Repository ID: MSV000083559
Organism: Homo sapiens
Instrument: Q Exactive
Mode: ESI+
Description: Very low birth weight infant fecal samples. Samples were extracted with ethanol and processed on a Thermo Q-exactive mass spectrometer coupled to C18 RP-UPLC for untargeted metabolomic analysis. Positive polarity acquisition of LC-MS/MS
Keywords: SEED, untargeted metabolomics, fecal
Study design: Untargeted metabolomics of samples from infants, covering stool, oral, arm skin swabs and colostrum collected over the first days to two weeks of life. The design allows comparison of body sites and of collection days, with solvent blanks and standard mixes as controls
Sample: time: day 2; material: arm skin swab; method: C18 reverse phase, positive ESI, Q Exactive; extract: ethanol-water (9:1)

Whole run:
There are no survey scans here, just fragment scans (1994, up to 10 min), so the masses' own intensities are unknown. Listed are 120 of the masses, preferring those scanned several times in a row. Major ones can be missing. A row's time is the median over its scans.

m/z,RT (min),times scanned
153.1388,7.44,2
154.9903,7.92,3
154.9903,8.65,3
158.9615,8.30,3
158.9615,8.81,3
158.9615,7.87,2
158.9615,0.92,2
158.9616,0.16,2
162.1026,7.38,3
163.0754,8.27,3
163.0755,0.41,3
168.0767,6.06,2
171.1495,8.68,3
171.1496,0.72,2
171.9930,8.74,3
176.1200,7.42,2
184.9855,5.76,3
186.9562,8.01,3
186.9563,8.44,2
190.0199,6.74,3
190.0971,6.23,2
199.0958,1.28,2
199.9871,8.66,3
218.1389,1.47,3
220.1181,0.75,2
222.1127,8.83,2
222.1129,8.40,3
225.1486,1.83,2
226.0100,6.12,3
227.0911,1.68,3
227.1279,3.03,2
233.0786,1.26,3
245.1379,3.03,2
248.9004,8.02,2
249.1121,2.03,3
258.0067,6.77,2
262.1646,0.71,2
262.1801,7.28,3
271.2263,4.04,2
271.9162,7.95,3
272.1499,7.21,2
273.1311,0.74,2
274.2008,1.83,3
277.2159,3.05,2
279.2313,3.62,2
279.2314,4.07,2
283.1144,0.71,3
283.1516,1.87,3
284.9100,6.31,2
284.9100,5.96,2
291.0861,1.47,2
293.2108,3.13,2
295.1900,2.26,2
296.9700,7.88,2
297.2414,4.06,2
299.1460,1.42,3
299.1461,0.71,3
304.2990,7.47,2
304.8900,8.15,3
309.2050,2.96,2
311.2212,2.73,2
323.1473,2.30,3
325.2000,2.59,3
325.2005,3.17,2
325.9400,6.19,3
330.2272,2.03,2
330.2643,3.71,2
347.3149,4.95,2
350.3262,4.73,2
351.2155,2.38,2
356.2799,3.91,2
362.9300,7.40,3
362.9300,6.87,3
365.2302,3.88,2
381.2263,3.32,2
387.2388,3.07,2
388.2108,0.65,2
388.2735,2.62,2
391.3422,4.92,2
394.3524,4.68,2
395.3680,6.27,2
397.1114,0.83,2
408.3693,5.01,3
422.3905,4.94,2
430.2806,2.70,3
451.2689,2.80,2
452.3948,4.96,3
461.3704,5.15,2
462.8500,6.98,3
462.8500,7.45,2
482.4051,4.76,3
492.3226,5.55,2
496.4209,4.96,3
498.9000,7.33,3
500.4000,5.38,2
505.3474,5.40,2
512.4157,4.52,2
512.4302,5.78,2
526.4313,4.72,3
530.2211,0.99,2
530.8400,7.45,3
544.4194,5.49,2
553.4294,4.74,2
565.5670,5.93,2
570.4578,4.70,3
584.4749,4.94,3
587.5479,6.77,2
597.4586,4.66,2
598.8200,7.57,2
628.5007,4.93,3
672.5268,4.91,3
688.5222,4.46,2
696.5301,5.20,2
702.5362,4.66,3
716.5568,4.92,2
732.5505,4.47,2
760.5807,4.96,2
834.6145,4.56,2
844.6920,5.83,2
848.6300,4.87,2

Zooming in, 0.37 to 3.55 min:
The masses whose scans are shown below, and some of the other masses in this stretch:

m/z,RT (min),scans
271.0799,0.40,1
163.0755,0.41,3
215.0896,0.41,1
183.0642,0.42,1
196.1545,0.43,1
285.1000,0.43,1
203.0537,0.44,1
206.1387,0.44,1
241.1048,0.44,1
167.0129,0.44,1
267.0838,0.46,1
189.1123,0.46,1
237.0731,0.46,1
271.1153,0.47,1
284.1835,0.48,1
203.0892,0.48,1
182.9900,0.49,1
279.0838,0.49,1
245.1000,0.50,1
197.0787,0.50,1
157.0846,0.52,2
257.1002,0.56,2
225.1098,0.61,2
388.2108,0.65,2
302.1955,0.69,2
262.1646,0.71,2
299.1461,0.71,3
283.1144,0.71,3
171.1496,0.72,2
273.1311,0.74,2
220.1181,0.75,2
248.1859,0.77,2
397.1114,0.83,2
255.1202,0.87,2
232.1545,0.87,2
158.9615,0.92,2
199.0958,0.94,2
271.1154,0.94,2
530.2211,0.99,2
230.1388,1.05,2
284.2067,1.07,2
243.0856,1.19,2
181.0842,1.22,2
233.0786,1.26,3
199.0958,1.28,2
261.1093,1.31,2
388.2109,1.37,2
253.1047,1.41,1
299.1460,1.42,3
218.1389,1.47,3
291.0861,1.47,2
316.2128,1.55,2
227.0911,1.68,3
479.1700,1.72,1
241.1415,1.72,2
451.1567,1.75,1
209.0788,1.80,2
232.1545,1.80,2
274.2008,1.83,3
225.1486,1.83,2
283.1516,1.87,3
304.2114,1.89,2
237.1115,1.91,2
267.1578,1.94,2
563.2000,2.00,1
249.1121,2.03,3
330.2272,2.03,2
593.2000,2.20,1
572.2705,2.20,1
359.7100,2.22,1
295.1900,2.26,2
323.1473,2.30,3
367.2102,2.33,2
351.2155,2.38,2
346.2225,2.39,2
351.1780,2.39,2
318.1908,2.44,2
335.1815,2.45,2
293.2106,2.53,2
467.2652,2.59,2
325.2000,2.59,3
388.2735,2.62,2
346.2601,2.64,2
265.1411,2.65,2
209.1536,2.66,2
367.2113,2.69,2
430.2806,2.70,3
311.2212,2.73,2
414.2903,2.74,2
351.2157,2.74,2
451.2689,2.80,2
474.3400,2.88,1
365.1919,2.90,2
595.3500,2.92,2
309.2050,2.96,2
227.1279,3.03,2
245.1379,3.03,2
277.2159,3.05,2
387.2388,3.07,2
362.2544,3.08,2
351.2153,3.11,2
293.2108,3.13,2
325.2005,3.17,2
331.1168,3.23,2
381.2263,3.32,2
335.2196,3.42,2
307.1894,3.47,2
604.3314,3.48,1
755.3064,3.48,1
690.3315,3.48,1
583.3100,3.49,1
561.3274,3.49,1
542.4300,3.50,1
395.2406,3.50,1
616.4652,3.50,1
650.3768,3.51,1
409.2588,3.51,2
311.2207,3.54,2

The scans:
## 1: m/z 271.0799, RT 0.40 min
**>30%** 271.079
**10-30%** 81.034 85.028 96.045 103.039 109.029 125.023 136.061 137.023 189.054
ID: Ranked ion formulas (unconfirmed): C12H15O7+, score 0.67. The first would be C12H14O7 as [M+H]+. Assuming C12H15O7+: fragments: 189.054 C11H9O3+, 137.023 C7H5O3+, 125.023 C6H5O3+, 109.029 C6H5O2+, 103.039 C4H7O3+, 85.028 C4H5O2+, 81.034 C5H5O+.

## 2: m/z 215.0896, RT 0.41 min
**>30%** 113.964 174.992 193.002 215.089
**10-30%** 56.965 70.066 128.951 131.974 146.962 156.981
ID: Low-mass fragments fit 70.066 C4H8N+.

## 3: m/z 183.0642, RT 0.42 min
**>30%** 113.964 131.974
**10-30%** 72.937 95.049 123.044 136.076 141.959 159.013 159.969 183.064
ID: Ion C9H11O4+, likely [M+H]+ of C9H10O4; structure open. Some main peaks are unassigned, so the spectrum may be mixed.

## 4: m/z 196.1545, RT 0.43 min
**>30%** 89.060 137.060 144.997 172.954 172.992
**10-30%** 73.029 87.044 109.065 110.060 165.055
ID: Best ion formula, uncertain: C8H22NO4+. Some main peaks are unassigned, so the spectrum may be mixed.

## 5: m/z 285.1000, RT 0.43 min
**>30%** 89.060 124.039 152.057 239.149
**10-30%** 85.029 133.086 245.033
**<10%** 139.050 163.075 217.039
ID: Low-mass fragments fit 89.060 C4H9O2+, 85.029 C4H5O2+.

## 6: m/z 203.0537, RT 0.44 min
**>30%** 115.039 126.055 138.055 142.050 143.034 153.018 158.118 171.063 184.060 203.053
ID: Low-mass fragments fit 142.050 C6H8NO3+, 115.039 C5H7O3+.

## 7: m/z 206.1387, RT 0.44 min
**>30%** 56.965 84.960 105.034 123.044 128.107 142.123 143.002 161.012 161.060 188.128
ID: Ion C9H20NO4+, likely [M+H]+ of C9H19NO4; structure open. Estimated probability 0.90.
Annotated peaks:
105.034 = C7H5O+
128.107 = C7H14NO+
142.123 = C8H16NO+
188.128 = C9H18NO3+

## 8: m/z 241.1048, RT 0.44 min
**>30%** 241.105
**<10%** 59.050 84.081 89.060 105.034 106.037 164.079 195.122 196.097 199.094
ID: Neutral losses: C2H2O to 199.094. Low-mass fragments fit 89.060 C4H9O2+, 84.081 C5H10N+, 59.050 C3H7O+.

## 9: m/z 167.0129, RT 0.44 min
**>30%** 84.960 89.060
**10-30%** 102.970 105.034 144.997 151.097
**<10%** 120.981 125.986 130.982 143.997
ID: Reads as inorganic or metal-containing ion. Estimated probability 0.80.

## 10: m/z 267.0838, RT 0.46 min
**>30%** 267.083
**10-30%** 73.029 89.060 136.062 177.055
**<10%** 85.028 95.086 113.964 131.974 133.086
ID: Best ion formula, uncertain: C11H16NaO6+. This scan alone may not settle the call. Estimated probability 0.74.
Annotated peaks:
73.029 = C3H5O2+
85.028 = C4H5O2+
89.060 = C4H9O2+
95.086 = C7H11+
133.086 = C6H13O3+
177.055 = C10H9O3+
267.083 = C11H16NaO6+ precursor

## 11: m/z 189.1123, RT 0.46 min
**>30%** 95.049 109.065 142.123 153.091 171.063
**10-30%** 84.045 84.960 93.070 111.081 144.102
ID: Ion C9H17O4+, likely [M+H]+ of C9H16O4; structure open. Estimated probability 0.80.
Annotated peaks:
93.070 = C7H9+
95.049 = C6H7O+
109.065 = C7H9O+
111.081 = C7H11O+
153.091 = C9H13O2+

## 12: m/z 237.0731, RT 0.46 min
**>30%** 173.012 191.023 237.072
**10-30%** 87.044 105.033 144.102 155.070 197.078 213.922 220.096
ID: Low-mass fragments fit 87.044 C4H7O2+.

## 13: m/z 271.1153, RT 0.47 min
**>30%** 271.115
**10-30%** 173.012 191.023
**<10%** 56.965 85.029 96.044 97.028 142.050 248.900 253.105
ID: Best ion formula, uncertain: C11H20NaO6+. This scan alone may not settle the call.

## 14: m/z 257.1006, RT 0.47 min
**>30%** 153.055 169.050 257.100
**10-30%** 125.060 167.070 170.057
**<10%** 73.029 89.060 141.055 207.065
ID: Ranked ion formulas (unconfirmed): C12H17O6+, score 0.72. The first would be C12H16O6 as [M+H]+. Assuming C12H17O6+: fragment formulas: 207.065 C11H11O4+, 169.050 C8H9O4+, 167.070 C9H11O3+, 153.055 C8H9O3+, 141.055 C7H9O3+, 125.060 C7H9O2+, 89.060 C4H9O2+, 73.029 C3H5O2+. Neutral losses: C5H8O4 to 125.060.

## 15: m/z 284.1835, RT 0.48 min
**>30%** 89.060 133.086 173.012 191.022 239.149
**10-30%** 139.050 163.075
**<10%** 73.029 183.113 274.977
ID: Best ion formula, uncertain: C13H27NNaO4+. Another ion of the same compound would help confirm this. Estimated probability 0.50.
Annotated peaks:
73.029 = C3H5O2+
89.060 = C4H9O2+
133.086 = C6H13O3+

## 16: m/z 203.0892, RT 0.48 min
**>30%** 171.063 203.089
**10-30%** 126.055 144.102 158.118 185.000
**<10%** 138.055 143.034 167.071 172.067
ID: Ion C7H16NaO5+, likely [M+Na]+ of C7H16O5; structure open. This scan alone may not settle the call. Estimated probability 0.90.
Annotated peaks:
171.063 = C6H12NaO4+
203.089 = C7H16NaO5+ precursor
Possible structures for C7H16O5 [M+Na]+ (probability):
0.07 COC(CC(O)C(O)CO)OC (in silico)
0.04 COC(OC)C(O)C(O)C(C)O (in silico)
0.89 none of these

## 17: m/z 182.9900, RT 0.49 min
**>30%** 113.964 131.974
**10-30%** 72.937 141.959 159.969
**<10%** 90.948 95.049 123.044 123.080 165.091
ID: Reads as inorganic or metal-containing ion. Estimated probability 0.80.

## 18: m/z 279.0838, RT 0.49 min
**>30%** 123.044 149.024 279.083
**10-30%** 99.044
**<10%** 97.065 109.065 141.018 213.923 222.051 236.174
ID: Ion C12H16NaO6+, likely [M+Na]+ of C12H16O6; structure open. Estimated probability 0.88.
Annotated peaks:
97.065 = C6H9O+
99.044 = C5H7O2+
109.065 = C7H9O+
123.044 = C7H7O2+
141.018 = C6H5O4+
149.024 = C8H5O3+
279.083 = C12H16NaO6+ precursor

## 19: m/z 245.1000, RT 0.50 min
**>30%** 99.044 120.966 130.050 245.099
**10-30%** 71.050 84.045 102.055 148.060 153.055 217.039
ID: Best ion formula, uncertain: C9H18NaO6+. This scan alone may not settle the call.

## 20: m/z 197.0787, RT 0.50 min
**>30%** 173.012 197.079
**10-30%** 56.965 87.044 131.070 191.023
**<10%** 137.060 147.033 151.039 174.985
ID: Best ion formula, uncertain: C8H14NaO4+. This scan alone may not settle the call.

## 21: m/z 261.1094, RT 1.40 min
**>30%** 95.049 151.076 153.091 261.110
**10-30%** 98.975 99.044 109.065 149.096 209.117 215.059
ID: The ion is C13H18NaO4+. Another ion of the same compound would help confirm this. Estimated probability 0.90.
Annotated peaks:
95.049 = C6H7O+
99.044 = C5H7O2+
109.065 = C7H9O+
149.096 = C10H13O+
151.076 = C9H11O2+
153.091 = C9H13O2+
209.117 = C12H17O3+
261.110 = C13H18NaO4+ precursor

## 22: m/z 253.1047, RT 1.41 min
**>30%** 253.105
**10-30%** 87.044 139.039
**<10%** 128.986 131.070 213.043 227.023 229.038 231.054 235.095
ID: Ion C11H18NaO5+, likely [M+Na]+ of C11H18O5; structure open. Estimated probability 0.94.
Annotated peaks:
87.044 = C4H7O2+
131.070 = C6H11O3+
139.039 = C7H7O3+
235.095 = C11H16NaO4+
253.105 = C11H18NaO5+ precursor

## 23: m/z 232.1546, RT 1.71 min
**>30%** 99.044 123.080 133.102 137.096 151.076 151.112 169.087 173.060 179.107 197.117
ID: The ion is C11H22NO4+. Estimated probability 1.00.
Annotated peaks:
99.044 = C5H7O2+
123.080 = C8H11O+
133.102 = C10H13+
137.096 = C9H13O+
151.076 = C9H11O2+
151.112 = C10H15O+
169.087 = C9H13O3+
179.107 = C11H15O2+
197.117 = C11H17O3+

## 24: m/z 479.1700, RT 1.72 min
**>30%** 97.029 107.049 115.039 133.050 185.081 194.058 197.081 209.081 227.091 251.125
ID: Ranked ion formulas (unconfirmed): C27H27O8+, score 0.50. Low-mass fragments fit 115.039 C5H7O3+.

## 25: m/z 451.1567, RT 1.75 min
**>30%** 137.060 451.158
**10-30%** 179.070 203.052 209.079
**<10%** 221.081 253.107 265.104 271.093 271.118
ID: Ion C20H28NaO10+, likely [M+Na]+ of C20H28O10; structure open. Estimated probability 0.98.
Annotated peaks:
137.060 = C8H9O2+
179.070 = C10H11O3+
203.052 = C6H12NaO6+
209.079 = C9H14NaO4+
221.081 = C12H13O4+
253.107 = C13H17O5+
265.104 = C12H18NaO5+
271.093 = C14H16NaO4+
271.118 = C13H19O6+
451.158 = C20H28NaO10+ precursor

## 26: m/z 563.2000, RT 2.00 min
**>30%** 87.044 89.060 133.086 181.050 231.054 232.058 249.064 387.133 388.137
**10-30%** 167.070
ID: Low-mass fragments fit 89.060 C4H9O2+, 87.044 C4H7O2+.

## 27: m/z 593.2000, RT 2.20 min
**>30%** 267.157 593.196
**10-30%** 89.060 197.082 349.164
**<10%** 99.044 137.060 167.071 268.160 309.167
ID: Low-mass fragments fit 89.060 C4H9O2+.

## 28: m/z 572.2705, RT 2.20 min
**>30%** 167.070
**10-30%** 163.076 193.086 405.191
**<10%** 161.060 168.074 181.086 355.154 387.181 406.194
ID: Tentatively Ssioriside, COc1cc(CC(CO)C(COC2OCC(O)C(O)C2O)Cc2cc(OC)c(O)c(OC)c2)cc(OC)c1O or a related isomer (C27H38O12, [M+NH4]+). Estimated probability 0.69. Class: Lignan glycosides.
Annotated peaks:
161.060 = C10H9O2+
163.076 = C10H11O2+
167.070 = C9H11O3+
181.086 = C10H13O3+
193.086 = C11H13O3+
405.191 = C22H29O7+

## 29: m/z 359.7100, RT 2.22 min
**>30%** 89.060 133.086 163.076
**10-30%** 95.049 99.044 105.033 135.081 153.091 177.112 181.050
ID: Low-mass fragments fit 89.060 C4H9O2+.

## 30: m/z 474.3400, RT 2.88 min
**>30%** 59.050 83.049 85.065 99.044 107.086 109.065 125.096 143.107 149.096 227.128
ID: Ranked ion formulas (unconfirmed): C25H48NO7+, score 0.23. Low-mass fragments fit 107.086 C8H11+, 59.050 C3H7O+.

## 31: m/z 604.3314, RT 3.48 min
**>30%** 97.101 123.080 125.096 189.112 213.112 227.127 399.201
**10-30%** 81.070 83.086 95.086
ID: Ion C29H50NO12+, likely [M+NH4]+ of C29H46O12; structure open. This scan alone may not settle the call. Estimated probability 0.84.
Annotated peaks:
81.070 = C6H9+
83.086 = C6H11+
95.086 = C7H11+
97.101 = C7H13+
123.080 = C8H11O+
125.096 = C8H13O+
189.112 = C9H17O4+
213.112 = C11H17O4+
227.127 = C12H19O4+
399.201 = C20H31O8+

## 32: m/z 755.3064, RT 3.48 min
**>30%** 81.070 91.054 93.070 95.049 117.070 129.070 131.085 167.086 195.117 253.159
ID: Best ion formula, uncertain: C34H52NaO17+. Another ion of the same compound would help confirm this. Estimated probability 0.70.
Annotated peaks:
81.070 = C6H9+
91.054 = C7H7+
93.070 = C7H9+
95.049 = C6H7O+
117.070 = C9H9+
129.070 = C10H9+
131.085 = C10H11+
167.086 = C13H11+
195.117 = C15H15+
253.159 = C18H21O+

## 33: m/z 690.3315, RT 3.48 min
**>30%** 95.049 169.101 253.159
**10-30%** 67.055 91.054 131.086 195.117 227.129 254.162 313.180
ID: Ion C32H52NO15+, likely [M+NH4]+ of C32H48O15; structure open. Estimated probability 0.82.
Annotated peaks:
67.055 = C5H7+
91.054 = C7H7+
95.049 = C6H7O+
131.086 = C10H11+
169.101 = C13H13+
195.117 = C15H15+
227.129 = C12H19O4+
253.159 = C18H21O+
313.180 = C20H25O3+

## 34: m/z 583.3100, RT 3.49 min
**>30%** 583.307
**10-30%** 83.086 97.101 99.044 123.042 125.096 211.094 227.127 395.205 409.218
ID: Best ion formula, uncertain: C28H48NaO11+. Estimated probability 0.57.
Annotated peaks:
83.086 = C6H11+
97.101 = C7H13+
99.044 = C5H7O2+
123.042 = C5H8NaO2+
125.096 = C8H13O+
211.094 = C9H16NaO4+
227.127 = C12H19O4+
409.218 = C20H34NaO7+
583.307 = C28H48NaO11+ precursor

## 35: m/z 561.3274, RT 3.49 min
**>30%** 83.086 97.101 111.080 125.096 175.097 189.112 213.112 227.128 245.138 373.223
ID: Best ion formula, uncertain: C28H49O11+.
Annotated peaks:
83.086 = C6H11+
97.101 = C7H13+
111.080 = C7H11O+
125.096 = C8H13O+
175.097 = C8H15O4+
189.112 = C9H17O4+
213.112 = C11H17O4+
227.128 = C12H19O4+
245.138 = C12H21O5+
373.223 = C19H33O7+

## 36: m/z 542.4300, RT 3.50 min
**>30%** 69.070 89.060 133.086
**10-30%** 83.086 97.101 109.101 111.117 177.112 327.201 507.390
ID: Ion C27H60NO9+, likely [M+NH4]+ of C27H56O9; structure open. Estimated probability 0.96. Class: Organooxygen compounds.
Annotated peaks:
69.070 = C5H9+
83.086 = C6H11+
89.060 = C4H9O2+
97.101 = C7H13+
109.101 = C8H13+
111.117 = C8H15+
133.086 = C6H13O3+
177.112 = C8H17O4+
327.201 = C14H31O8+
507.390 = C27H55O8+
Possible structures for C27H56O9 [M+NH4]+ (probability):
0.09 CCCCCCCCCCCC(O)COCCOCCOCCOCCOCCOCCOCCO (in silico)
0.05 CCCCCCCCCCCCOCOCCOCCOCCOCCOCCOCCOCCO
0.86 none of these

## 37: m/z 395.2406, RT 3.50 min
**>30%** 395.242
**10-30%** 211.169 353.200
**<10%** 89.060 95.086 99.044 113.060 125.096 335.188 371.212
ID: Best ion formula, uncertain: C22H35O6+. This scan alone may not settle the call. Estimated probability 0.69.
Annotated peaks:
95.086 = C7H11+
99.044 = C5H7O2+
113.060 = C6H9O2+
125.096 = C8H13O+
211.169 = C13H23O2+
395.242 = C22H35O6+ precursor

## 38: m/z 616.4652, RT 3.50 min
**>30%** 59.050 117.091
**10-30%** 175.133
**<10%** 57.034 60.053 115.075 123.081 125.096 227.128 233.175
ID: Likely PPG (10), CC(O)COC(C)COC(C)COC(C)COC(C)COC(C)COC(C)COC(C)COC(C)COC(C)CO (C30H62O11, [M+NH4]+). Estimated probability 0.80. Class: Organooxygen compounds.
Annotated peaks:
57.034 = C3H5O+
59.050 = C3H7O+
115.075 = C6H11O2+
117.091 = C6H13O2+
123.081 = C8H11O+
175.133 = C9H19O3+
227.128 = C12H19O4+
233.175 = C12H25O4+
Possible structures for C30H62O11 [M+NH4]+ (probability):
0.80 PPG (10), CC(O)COC(C)COC(C)COC(C)COC(C)COC(C)COC(C)COC(C)COC(C)COC(C)CO
0.06 CC(O)COC(C)COC(C)COC(C)COC(C)COCC(C)OCC(C)OCC(C)OCC(C)OCC(C)O
0.14 none of these

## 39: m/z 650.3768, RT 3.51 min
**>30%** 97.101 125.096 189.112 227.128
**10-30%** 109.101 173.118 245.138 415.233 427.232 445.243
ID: Best ion formula, uncertain: C31H56NO13+.
Annotated peaks:
97.101 = C7H13+
109.101 = C8H13+
125.096 = C8H13O+
173.118 = C9H17O3+
189.112 = C9H17O4+
227.128 = C12H19O4+
245.138 = C12H21O5+
415.233 = C21H35O8+
427.232 = C22H35O8+
445.243 = C22H37O9+

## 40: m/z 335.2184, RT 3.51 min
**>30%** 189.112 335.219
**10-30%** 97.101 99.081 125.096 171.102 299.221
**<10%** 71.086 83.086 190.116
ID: Best ion formula, uncertain: C18H32NaO4+. This scan alone may not settle the call. Estimated probability 0.89.
Annotated peaks:
71.086 = C5H11+
83.086 = C6H11+
97.101 = C7H13+
99.081 = C6H11O+
125.096 = C8H13O+
171.102 = C9H15O3+
189.112 = C9H17O4+
335.219 = C18H32NaO4+ precursor

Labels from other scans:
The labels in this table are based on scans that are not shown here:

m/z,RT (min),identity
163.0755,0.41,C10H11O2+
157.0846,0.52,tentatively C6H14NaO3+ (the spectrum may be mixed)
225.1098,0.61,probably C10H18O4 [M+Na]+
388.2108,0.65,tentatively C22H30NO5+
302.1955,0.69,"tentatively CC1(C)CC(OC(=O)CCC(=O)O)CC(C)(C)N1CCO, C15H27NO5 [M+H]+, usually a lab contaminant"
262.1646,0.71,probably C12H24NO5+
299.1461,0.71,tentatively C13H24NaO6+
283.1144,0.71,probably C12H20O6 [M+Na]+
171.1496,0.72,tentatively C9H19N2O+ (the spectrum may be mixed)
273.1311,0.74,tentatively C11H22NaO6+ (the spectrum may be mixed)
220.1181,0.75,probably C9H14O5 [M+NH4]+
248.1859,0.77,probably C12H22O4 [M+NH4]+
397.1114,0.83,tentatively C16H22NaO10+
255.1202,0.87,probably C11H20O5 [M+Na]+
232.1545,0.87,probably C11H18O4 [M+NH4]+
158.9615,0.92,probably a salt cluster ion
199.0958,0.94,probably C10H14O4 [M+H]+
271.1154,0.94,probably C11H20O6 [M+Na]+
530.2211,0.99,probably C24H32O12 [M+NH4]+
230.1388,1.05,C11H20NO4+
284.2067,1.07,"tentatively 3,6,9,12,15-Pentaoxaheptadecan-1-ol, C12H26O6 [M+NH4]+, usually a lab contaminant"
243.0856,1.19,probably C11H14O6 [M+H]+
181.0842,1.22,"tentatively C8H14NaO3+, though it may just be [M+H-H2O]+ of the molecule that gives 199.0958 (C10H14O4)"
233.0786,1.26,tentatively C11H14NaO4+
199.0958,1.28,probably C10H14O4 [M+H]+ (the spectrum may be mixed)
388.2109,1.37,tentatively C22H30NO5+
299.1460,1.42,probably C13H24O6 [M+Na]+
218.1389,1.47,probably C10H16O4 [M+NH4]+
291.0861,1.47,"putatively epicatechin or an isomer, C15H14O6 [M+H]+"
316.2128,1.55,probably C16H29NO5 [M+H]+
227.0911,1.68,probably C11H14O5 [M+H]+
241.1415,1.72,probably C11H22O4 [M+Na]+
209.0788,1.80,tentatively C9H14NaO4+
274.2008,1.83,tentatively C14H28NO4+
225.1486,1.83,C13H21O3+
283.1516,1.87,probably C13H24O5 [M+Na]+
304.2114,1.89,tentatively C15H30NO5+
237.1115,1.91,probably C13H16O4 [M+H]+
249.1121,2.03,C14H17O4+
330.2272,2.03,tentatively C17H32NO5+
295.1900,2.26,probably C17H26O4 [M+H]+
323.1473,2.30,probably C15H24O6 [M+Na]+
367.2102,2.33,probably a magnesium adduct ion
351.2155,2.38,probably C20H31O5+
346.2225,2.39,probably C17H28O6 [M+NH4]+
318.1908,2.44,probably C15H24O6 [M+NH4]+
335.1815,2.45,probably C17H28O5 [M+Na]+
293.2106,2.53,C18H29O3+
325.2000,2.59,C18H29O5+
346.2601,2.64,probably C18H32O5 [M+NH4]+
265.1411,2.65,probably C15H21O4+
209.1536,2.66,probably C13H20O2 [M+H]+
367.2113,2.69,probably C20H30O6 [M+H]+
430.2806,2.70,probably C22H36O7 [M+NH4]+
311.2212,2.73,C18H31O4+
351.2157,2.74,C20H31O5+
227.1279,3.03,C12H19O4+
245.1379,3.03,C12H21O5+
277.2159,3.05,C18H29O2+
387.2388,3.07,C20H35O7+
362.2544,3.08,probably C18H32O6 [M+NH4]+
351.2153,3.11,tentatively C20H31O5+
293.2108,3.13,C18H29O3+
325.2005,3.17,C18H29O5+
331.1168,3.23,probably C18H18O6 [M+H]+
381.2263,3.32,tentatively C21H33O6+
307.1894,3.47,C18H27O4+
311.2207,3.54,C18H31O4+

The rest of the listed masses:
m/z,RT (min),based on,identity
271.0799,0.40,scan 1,unassigned
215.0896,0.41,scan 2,unassigned
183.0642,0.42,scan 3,probably C9H10O4 [M+H]+ (the spectrum may be mixed)
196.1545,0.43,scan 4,tentatively C8H22NO4+ (the spectrum may be mixed)
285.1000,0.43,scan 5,unassigned
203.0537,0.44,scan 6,unassigned
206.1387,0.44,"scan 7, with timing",probably [M+NH4]+ of the molecule that gives 189.1123 (C9H16O4)
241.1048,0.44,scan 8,unassigned
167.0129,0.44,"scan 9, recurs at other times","probably an inorganic or metal-containing ion (perhaps background, or a peak's tail)"
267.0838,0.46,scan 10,tentatively C11H16NaO6+
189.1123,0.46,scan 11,probably C9H16O4 [M+H]+
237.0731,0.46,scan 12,unassigned
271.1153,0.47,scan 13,tentatively C11H20NaO6+
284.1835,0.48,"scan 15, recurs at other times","tentatively C13H27NNaO4+ (perhaps background, or a peak's tail)"
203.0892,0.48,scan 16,probably C7H16O5 [M+Na]+
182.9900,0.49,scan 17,probably an inorganic or metal-containing ion
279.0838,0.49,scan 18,probably C12H16O6 [M+Na]+
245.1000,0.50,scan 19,tentatively C9H18NaO6+
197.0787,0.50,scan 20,tentatively C8H14NaO4+
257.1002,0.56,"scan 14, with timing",probably [M+H]+ of the molecule that gives 279.0838 (C12H16O6)
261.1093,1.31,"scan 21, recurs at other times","probably C13H18NaO4+ (perhaps background, or a peak's tail)"
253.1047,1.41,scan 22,probably C11H18O5 [M+Na]+
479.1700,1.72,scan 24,unassigned
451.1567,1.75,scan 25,probably C20H28O10 [M+Na]+
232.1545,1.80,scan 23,C11H22NO4+
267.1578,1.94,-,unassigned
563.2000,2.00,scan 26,unassigned
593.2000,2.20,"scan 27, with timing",probably [M+K]+ of the molecule that gives 572.2705 (tentatively Ssioriside or an isomer)
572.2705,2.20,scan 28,"tentatively Ssioriside or an isomer, C27H38O12 [M+NH4]+"
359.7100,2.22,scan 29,unassigned
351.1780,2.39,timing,probably [M+Na]+ of the molecule that gives 346.2225 (C17H28O6)
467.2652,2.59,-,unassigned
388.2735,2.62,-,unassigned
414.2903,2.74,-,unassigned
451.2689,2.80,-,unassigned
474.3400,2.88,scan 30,unassigned
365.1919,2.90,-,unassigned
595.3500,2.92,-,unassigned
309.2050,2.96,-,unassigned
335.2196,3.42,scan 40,tentatively C18H32NaO4+
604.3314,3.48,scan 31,probably C29H46O12 [M+NH4]+
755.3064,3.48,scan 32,tentatively C34H52NaO17+
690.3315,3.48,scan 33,probably C32H48O15 [M+NH4]+
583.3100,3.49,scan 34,tentatively C28H48NaO11+
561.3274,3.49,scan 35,tentatively C28H49O11+
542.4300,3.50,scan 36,"probably C27H56O9 [M+NH4]+, in a PEG-type series, so probably a contaminant"
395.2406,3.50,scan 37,tentatively C22H35O6+
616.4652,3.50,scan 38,"likely PPG (10), C30H62O11 [M+NH4]+, usually a lab contaminant"
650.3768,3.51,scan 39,tentatively C31H56NO13+
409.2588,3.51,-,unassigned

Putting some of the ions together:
- At 0.46 min, 2 masses probably come from one molecule, C9H16O4: 189.1123 [M+H]+ and 206.1387 [M+NH4]+.
- At 0.49 min, 2 masses probably come from one molecule, C12H16O6: 279.0838 [M+Na]+ and 257.1002 [M+H]+.
- At 2.20 min, 2 masses probably come from one molecule, tentatively Ssioriside or an isomer (C27H38O12): 572.2705 [M+NH4]+ and 593.2000 [M+K]+.
- At 2.39 min, 2 masses probably come from one molecule, C17H28O6: 346.2225 [M+NH4]+ and 351.1780 [M+Na]+.